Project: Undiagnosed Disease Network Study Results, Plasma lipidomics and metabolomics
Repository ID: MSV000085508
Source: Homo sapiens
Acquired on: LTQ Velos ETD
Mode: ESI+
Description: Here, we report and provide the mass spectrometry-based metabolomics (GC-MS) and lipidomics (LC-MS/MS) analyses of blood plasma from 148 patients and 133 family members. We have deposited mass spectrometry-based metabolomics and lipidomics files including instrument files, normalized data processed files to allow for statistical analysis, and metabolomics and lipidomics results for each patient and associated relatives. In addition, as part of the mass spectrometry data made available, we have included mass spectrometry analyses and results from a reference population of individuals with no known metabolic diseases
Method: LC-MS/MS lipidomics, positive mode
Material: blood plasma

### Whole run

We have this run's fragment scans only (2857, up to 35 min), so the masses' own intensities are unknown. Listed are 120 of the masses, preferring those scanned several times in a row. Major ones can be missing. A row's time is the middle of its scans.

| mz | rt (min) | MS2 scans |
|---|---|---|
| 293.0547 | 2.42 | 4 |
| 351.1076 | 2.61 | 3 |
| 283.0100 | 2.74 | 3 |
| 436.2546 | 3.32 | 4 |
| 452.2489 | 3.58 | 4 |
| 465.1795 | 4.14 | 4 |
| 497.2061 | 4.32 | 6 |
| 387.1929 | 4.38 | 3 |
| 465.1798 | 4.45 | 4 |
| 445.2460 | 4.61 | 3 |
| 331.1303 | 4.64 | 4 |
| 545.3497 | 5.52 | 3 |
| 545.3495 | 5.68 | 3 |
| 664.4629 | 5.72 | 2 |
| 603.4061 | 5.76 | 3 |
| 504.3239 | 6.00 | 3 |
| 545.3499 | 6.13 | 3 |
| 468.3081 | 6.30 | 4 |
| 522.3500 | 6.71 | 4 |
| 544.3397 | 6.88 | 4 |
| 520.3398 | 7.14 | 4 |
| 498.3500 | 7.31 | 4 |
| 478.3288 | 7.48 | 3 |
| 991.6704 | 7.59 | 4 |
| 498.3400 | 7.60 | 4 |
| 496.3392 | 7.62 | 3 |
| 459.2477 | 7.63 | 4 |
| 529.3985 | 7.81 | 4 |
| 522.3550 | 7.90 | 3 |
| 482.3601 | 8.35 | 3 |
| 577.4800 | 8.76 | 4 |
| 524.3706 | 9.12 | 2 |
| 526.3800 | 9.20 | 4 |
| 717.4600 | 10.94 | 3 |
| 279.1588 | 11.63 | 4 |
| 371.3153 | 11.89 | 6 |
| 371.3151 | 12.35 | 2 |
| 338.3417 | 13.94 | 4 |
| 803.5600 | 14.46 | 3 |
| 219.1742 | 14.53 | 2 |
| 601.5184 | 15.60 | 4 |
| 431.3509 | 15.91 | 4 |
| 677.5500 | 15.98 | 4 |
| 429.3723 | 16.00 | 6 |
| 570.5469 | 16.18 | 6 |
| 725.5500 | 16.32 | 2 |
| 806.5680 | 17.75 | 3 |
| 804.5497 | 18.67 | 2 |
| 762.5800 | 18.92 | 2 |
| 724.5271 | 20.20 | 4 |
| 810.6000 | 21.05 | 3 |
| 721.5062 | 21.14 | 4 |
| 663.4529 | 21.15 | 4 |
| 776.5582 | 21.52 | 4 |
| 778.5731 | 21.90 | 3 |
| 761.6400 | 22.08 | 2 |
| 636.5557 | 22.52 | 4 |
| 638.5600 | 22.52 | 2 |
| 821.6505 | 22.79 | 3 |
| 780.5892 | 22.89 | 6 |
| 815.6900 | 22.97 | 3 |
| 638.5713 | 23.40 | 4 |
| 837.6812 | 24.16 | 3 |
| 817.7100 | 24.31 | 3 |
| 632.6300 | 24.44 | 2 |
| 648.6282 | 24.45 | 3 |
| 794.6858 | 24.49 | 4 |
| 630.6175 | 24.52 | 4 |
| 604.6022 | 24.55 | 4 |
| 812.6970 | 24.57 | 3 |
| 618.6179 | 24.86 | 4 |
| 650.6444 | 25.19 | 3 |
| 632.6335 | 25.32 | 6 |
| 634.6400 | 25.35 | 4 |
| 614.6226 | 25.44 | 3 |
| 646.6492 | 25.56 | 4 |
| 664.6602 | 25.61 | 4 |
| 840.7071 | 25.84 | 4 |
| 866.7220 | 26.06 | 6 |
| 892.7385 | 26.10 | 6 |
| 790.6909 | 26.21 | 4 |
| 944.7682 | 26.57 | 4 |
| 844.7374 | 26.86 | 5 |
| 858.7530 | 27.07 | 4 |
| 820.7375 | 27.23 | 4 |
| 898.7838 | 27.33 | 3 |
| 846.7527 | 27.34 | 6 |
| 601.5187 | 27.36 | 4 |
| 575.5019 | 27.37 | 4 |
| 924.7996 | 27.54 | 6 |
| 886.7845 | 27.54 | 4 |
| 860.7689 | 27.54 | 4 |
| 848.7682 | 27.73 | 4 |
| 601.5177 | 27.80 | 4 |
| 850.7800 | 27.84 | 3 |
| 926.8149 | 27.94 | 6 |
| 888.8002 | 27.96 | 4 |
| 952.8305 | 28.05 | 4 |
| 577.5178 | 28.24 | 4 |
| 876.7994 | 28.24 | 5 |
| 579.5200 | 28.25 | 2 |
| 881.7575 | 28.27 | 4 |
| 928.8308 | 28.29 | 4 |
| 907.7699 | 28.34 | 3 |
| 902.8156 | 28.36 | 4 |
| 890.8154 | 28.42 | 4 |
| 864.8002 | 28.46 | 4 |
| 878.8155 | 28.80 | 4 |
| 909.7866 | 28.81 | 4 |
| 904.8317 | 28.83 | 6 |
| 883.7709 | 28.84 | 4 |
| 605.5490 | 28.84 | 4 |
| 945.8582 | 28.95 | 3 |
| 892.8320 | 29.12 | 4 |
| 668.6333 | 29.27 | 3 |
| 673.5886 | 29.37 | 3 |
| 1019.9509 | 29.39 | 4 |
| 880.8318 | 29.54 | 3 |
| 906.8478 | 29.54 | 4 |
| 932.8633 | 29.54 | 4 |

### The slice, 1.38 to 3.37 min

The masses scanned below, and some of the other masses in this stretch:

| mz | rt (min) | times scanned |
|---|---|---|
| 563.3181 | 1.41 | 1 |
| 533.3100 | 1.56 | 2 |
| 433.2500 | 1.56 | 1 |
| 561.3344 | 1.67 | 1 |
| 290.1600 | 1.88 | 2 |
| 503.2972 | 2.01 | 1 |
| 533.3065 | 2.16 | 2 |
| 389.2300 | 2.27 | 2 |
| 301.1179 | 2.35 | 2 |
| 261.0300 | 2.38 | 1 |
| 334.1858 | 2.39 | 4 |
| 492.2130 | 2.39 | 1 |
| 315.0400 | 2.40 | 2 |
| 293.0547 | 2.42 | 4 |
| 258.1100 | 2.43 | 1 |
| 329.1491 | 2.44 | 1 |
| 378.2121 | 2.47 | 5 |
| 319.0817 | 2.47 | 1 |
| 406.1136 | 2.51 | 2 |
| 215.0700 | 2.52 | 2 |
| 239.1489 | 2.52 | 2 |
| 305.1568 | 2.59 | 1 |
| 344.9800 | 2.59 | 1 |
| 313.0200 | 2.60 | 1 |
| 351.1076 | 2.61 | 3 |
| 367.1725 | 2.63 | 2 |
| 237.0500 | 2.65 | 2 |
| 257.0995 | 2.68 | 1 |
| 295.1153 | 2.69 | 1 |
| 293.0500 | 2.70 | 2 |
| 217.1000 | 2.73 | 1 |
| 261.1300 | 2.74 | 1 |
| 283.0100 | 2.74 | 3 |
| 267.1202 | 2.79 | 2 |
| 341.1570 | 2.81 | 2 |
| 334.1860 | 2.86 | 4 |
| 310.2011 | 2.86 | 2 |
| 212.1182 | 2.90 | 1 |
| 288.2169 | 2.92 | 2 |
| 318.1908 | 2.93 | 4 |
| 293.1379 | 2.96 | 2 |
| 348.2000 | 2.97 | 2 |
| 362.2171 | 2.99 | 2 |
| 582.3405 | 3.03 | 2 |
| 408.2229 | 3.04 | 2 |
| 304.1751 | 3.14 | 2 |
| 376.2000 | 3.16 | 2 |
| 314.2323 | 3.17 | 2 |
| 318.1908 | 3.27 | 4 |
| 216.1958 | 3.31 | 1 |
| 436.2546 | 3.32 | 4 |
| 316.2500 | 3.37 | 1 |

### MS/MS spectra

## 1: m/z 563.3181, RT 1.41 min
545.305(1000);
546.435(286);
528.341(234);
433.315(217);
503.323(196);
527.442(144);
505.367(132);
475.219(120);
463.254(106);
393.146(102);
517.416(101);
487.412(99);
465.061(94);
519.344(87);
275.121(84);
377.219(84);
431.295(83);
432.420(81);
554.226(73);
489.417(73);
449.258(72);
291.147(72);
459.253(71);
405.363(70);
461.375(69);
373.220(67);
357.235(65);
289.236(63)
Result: Candidate ion formulas, none certain: C26H47N2O11+, score 0.21.

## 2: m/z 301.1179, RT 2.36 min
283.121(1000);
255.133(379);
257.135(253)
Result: Ion formula probably C16H17N2O4+. Much of the strong signal is not assigned to this ion.

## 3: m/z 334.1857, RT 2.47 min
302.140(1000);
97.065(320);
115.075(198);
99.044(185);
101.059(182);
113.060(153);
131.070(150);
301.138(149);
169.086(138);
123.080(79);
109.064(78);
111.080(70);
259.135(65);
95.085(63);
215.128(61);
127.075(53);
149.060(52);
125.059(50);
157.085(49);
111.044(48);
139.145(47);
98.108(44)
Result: Ion formula probably C15H28NO7+. The call may need more than this one scan. Confidence 0.81.
Fragment ions:
- m/z 215.128 C11H19O4+
- m/z 169.086 C9H13O3+
- m/z 157.085 C8H13O3+
- m/z 149.060 C9H9O2+
- m/z 131.070 C6H11O3+
- m/z 127.075 C7H11O2+
- m/z 125.059 C7H9O2+
- m/z 123.080 C8H11O+
- m/z 115.075 C6H11O2+
- m/z 113.060 C6H9O2+
- m/z 111.080 C7H11O+
- m/z 111.044 C6H7O2+
- m/z 109.064 C7H9O+
- m/z 101.059 C5H9O2+
- m/z 99.044 C5H7O2+
- m/z 97.065 C6H9O+
- m/z 95.085 C7H11+

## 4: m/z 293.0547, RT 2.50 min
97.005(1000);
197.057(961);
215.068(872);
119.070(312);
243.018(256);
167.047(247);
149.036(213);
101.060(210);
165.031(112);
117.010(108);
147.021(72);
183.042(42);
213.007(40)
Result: Likely inorganic or metal-containing ion. This scan alone may not settle the call. Confidence 0.78.

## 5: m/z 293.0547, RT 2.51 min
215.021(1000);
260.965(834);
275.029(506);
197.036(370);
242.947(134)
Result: Likely inorganic or metal-containing ion. This scan alone may not settle the call. Confidence 0.78.

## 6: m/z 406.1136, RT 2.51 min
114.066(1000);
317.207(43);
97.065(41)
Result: Low-mass fragments fit 114.066 C4H8N3O+. Candidate ion formulas, none certain: C20H16N5O5+, score 0.11.

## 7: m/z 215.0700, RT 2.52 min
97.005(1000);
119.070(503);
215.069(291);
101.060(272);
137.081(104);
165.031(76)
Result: Low-mass fragments fit 137.081 C5H13O4+, 119.070 C5H11O3+.

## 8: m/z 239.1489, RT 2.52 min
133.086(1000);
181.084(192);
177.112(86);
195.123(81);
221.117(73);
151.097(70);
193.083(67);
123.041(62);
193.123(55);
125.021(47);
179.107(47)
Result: Likely pentaethylene glycol, OCCOCCOCCOCCOCCO (C10H22O6, [M+H]+). Confidence 0.87. Class: Organooxygen compounds.
Fragment ions:
- m/z 195.123 C8H19O5+
- m/z 177.112 C8H17O4+ from *CCOCCOCCOCCO
- m/z 151.097 C6H15O4+ from *OCCOCCOCCO
- m/z 133.086 C6H13O3+ from *CCOCCOCCO
Candidates for C10H22O6 [M+H]+, with the chance of each:
- 87% pentaethylene glycol, OCCOCCOCCOCCOCCO
- 13% none of these

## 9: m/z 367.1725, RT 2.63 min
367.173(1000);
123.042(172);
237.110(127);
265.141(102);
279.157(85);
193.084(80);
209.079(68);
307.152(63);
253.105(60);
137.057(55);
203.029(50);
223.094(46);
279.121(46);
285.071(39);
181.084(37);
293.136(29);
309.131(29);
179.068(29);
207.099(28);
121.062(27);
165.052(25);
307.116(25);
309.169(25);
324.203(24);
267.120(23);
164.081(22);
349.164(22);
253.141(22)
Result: Ion C17H28NaO7+, likely [M+Na]+ of C17H28O7; structure open. Confidence 0.84.
Fragment ions:
- m/z 367.173 C17H28NaO7+ (precursor)
- m/z 309.169 C17H25O5+
- m/z 309.131 C14H22NaO6+
- m/z 307.152 C15H24NaO5+
- m/z 307.116 C14H20NaO6+
- m/z 293.136 C14H22NaO5+
- m/z 279.157 C14H24NaO4+
- m/z 279.121 C13H20NaO5+
- m/z 267.120 C12H20NaO5+
- m/z 265.141 C13H22NaO4+
- m/z 253.141 C12H22NaO4+
- m/z 253.105 C11H18NaO5+
- m/z 237.110 C11H18NaO4+
- m/z 223.094 C10H16NaO4+
- m/z 209.079 C9H14NaO4+
- m/z 207.099 C10H16NaO3+
- m/z 193.084 C9H14NaO3+
- m/z 181.084 C8H14NaO3+
- m/z 179.068 C8H12NaO3+
- m/z 165.052 C7H10NaO3+
- m/z 137.057 C6H10NaO2+
- m/z 123.042 C5H8NaO2+
- m/z 121.062 C6H10NaO+

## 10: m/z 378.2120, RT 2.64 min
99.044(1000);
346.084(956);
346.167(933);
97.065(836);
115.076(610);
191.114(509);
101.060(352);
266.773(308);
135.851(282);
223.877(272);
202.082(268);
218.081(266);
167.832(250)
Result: Ion formula probably C17H32NO8+. Another ion of the same compound would help confirm this.

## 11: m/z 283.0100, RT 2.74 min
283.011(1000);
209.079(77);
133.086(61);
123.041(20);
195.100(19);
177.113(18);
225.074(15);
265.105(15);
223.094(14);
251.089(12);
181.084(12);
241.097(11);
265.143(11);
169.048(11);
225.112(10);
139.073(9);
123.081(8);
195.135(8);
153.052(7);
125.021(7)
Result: No annotation.

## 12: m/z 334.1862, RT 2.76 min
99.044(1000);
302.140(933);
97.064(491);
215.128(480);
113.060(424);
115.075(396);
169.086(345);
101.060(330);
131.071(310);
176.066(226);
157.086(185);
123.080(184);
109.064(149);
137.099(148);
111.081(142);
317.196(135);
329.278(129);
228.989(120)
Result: Ion C15H28NO7+, likely [M+NH4]+ of C15H24O7; structure open. This scan alone may not settle the call. Confidence 0.71.
Fragment ions:
- m/z 215.128 C11H19O4+
- m/z 169.086 C9H13O3+
- m/z 157.086 C8H13O3+
- m/z 131.071 C6H11O3+
- m/z 123.080 C8H11O+
- m/z 115.075 C6H11O2+
- m/z 113.060 C6H9O2+
- m/z 111.081 C7H11O+
- m/z 109.064 C7H9O+
- m/z 101.060 C5H9O2+
- m/z 99.044 C5H7O2+
- m/z 97.064 C6H9O+

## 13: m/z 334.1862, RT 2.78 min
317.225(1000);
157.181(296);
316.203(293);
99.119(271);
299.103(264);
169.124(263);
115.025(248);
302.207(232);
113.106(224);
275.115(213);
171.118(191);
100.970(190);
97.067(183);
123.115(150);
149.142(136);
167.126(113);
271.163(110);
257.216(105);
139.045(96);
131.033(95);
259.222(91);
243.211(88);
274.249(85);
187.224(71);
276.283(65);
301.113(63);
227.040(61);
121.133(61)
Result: Ion formula probably C15H28NO7+. This scan alone may not settle the call. Much of the strong signal is not assigned to this ion.

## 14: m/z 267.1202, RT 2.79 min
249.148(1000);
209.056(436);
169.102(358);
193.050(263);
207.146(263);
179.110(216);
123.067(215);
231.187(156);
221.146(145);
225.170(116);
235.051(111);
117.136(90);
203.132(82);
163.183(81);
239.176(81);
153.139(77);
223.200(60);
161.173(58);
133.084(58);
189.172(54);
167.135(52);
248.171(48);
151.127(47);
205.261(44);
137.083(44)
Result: Ion formula probably C12H20NaO5+. This scan alone may not settle the call. Much of the strong signal is not assigned to this ion.

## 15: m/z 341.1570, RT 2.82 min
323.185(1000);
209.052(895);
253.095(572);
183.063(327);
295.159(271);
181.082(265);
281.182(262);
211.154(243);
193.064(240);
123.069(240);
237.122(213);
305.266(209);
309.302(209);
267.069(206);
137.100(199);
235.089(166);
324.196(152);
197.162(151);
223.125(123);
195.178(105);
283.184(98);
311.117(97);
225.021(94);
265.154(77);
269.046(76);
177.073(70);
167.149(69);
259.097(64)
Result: Ion formula probably C15H26NaO7+. This scan alone may not settle the call. Much of the strong signal is not assigned to this ion.

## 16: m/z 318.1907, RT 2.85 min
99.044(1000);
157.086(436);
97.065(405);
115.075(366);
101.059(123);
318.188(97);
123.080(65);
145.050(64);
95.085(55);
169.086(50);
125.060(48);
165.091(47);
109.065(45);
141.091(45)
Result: Ion C15H28NO6+, likely [M+NH4]+ of C15H24O6; structure open. Confidence 0.93.
Fragment ions:
- m/z 318.188 C15H28NO6+ (precursor)
- m/z 169.086 C9H13O3+
- m/z 165.091 C10H13O2+
- m/z 157.086 C8H13O3+
- m/z 145.050 C6H9O4+
- m/z 141.091 C8H13O2+
- m/z 125.060 C7H9O2+
- m/z 123.080 C8H11O+
- m/z 115.075 C6H11O2+
- m/z 109.065 C7H9O+
- m/z 101.059 C5H9O2+
- m/z 99.044 C5H7O2+
- m/z 97.065 C6H9O+
- m/z 95.085 C7H11+

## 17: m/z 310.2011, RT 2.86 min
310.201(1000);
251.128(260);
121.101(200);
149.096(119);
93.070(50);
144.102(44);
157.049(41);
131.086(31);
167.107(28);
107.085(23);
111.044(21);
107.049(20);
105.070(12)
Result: Ion formula probably C17H28NO4+. Confidence 0.75. Class: Fatty Acyls.
Fragment ions:
- m/z 310.201 C17H28NO4+ (precursor)
- m/z 251.128 C14H19O4+
- m/z 167.107 C10H15O2+
- m/z 157.049 C7H9O4+
- m/z 149.096 C10H13O+
- m/z 144.102 C7H14NO2+
- m/z 131.086 C10H11+
- m/z 121.101 C9H13+
- m/z 111.044 C6H7O2+
- m/z 107.085 C8H11+
- m/z 107.049 C7H7O+
- m/z 105.070 C8H9+
- m/z 93.070 C7H9+

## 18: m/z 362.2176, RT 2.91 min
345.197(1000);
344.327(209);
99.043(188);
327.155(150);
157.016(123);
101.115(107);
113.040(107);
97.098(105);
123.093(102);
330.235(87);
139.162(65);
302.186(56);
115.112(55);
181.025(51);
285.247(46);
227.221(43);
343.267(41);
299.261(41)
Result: Ion formula probably C17H32NO7+. This scan alone may not settle the call. Much of the strong signal is not assigned to this ion.

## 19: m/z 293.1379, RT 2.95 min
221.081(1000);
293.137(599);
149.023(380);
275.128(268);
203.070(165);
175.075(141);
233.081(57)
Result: Ion formula probably C16H21O5+. The call may need more than this one scan. Confidence 0.63.
Fragment ions:
- m/z 293.137 C16H21O5+ (precursor)
- m/z 275.128 C16H19O4+
- m/z 233.081 C13H13O4+
- m/z 221.081 C12H13O4+
- m/z 203.070 C12H11O3+
- m/z 175.075 C11H11O2+
- m/z 149.023 C8H5O3+

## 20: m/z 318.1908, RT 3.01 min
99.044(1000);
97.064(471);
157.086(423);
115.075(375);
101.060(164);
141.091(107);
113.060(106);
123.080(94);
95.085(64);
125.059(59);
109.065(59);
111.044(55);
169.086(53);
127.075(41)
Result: Composition C15H28NO6+; not identified further. Confidence 0.98.
Fragment ions:
- m/z 169.086 C9H13O3+
- m/z 157.086 C8H13O3+
- m/z 141.091 C8H13O2+
- m/z 127.075 C7H11O2+
- m/z 125.059 C7H9O2+
- m/z 123.080 C8H11O+
- m/z 115.075 C6H11O2+
- m/z 113.060 C6H9O2+
- m/z 111.044 C6H7O2+
- m/z 109.065 C7H9O+
- m/z 101.060 C5H9O2+
- m/z 99.044 C5H7O2+
- m/z 97.064 C6H9O+
- m/z 95.085 C7H11+

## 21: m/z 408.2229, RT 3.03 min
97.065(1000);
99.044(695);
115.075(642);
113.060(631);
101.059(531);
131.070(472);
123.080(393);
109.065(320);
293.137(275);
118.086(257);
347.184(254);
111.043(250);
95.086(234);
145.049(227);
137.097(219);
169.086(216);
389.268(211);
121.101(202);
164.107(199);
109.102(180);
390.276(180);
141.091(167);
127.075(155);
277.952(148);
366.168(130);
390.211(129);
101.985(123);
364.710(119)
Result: Precursor ion composition C18H34NO9+; no structure assigned.
Fragment ions:
- m/z 390.211 C18H32NO8+
- m/z 169.086 C9H13O3+
- m/z 164.107 C10H14NO+
- m/z 145.049 C6H9O4+
- m/z 141.091 C8H13O2+
- m/z 137.097 C9H13O+
- m/z 131.070 C6H11O3+
- m/z 127.075 C7H11O2+
- m/z 123.080 C8H11O+
- m/z 121.101 C9H13+
- m/z 118.086 C5H12NO2+
- m/z 115.075 C6H11O2+
- m/z 113.060 C6H9O2+
- m/z 111.043 C6H7O2+
- m/z 109.102 C8H13+
- m/z 109.065 C7H9O+
- m/z 101.059 C5H9O2+
- m/z 99.044 C5H7O2+
- m/z 97.065 C6H9O+
- m/z 95.086 C7H11+

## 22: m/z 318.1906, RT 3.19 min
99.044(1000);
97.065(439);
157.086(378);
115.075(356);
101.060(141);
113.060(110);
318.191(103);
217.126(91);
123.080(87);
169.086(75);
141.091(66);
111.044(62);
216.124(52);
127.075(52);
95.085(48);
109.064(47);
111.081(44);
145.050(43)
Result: Ion C15H28NO6+, likely [M+NH4]+ of C15H24O6; structure open. Confidence 0.93.
Fragment ions:
- m/z 318.191 C15H28NO6+ (precursor)
- m/z 216.124 C10H18NO4+
- m/z 169.086 C9H13O3+
- m/z 157.086 C8H13O3+
- m/z 145.050 C6H9O4+
- m/z 141.091 C8H13O2+
- m/z 127.075 C7H11O2+
- m/z 123.080 C8H11O+
- m/z 115.075 C6H11O2+
- m/z 113.060 C6H9O2+
- m/z 111.081 C7H11O+
- m/z 111.044 C6H7O2+
- m/z 109.064 C7H9O+
- m/z 101.060 C5H9O2+
- m/z 99.044 C5H7O2+
- m/z 97.065 C6H9O+
- m/z 95.085 C7H11+

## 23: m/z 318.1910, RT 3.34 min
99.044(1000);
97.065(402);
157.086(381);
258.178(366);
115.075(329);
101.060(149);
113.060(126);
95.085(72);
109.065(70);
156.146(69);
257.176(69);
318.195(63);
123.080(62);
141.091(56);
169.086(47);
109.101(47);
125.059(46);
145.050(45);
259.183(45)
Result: Ion C15H28NO6+, likely [M+NH4]+ of C15H24O6; structure open. Confidence 0.91.
Fragment ions:
- m/z 169.086 C9H13O3+
- m/z 157.086 C8H13O3+
- m/z 145.050 C6H9O4+
- m/z 141.091 C8H13O2+
- m/z 125.059 C7H9O2+
- m/z 123.080 C8H11O+
- m/z 115.075 C6H11O2+
- m/z 113.060 C6H9O2+
- m/z 109.101 C8H13+
- m/z 109.065 C7H9O+
- m/z 101.060 C5H9O2+
- m/z 99.044 C5H7O2+
- m/z 97.065 C6H9O+
- m/z 95.085 C7H11+

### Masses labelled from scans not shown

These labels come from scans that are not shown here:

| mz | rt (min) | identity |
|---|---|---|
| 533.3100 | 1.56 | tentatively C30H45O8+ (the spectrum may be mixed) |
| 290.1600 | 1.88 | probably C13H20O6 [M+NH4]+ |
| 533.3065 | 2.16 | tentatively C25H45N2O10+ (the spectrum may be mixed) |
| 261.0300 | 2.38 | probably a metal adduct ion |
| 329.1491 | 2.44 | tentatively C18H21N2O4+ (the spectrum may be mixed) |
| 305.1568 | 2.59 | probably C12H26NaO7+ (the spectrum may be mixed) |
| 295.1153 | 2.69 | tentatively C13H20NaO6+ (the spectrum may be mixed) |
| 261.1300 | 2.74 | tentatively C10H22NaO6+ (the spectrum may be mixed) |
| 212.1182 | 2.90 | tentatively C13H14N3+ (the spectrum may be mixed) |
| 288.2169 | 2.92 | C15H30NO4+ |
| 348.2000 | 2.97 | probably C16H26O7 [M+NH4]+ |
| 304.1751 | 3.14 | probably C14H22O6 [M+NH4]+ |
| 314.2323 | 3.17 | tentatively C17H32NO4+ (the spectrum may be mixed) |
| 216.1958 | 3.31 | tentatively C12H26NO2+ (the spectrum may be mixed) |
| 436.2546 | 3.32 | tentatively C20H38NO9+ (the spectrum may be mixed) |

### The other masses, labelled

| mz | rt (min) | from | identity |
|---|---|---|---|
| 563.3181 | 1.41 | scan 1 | no label |
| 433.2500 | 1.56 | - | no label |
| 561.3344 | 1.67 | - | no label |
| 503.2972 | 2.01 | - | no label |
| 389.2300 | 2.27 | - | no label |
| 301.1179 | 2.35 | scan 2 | tentatively C16H17N2O4+ (the spectrum may be mixed) |
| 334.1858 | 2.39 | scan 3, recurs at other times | tentatively C15H28NO7+ (perhaps background, or a peak's tail) |
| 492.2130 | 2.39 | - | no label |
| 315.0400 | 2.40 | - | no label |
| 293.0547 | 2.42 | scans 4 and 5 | probably an inorganic or metal-containing ion |
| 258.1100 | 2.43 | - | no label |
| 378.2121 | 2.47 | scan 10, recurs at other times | tentatively C17H32NO8+ (perhaps background, or a peak's tail) |
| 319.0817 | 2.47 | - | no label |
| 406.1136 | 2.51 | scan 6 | no label |
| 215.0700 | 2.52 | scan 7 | no label |
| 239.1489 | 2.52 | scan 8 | likely pentaethylene glycol, C10H22O6 [M+H]+, usually a lab contaminant |
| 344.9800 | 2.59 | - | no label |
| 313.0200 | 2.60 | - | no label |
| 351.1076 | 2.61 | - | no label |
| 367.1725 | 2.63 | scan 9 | probably C17H28O7 [M+Na]+ |
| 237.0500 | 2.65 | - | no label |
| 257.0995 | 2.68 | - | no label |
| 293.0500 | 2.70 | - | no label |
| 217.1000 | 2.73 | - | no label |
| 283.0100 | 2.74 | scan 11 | no label |
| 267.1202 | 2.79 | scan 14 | tentatively C12H20NaO5+ (the spectrum may be mixed) |
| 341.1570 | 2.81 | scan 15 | tentatively C15H26NaO7+ (the spectrum may be mixed) |
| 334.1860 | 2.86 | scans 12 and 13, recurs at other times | probably C15H24O7 [M+NH4]+ (perhaps background, or a peak's tail) |
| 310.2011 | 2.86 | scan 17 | tentatively C17H28NO4+ |
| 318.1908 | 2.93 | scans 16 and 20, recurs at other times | probably C15H24O6 [M+NH4]+ (perhaps background, or a peak's tail) |
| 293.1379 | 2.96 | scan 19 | tentatively C16H21O5+ |
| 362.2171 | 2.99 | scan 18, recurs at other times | tentatively C17H32NO7+ (the spectrum may be mixed) (perhaps background, or a peak's tail) |
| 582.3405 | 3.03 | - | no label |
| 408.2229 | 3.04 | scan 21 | C18H34NO9+ |
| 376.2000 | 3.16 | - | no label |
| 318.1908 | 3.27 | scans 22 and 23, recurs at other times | probably C15H24O6 [M+NH4]+ (perhaps background, or a peak's tail) |
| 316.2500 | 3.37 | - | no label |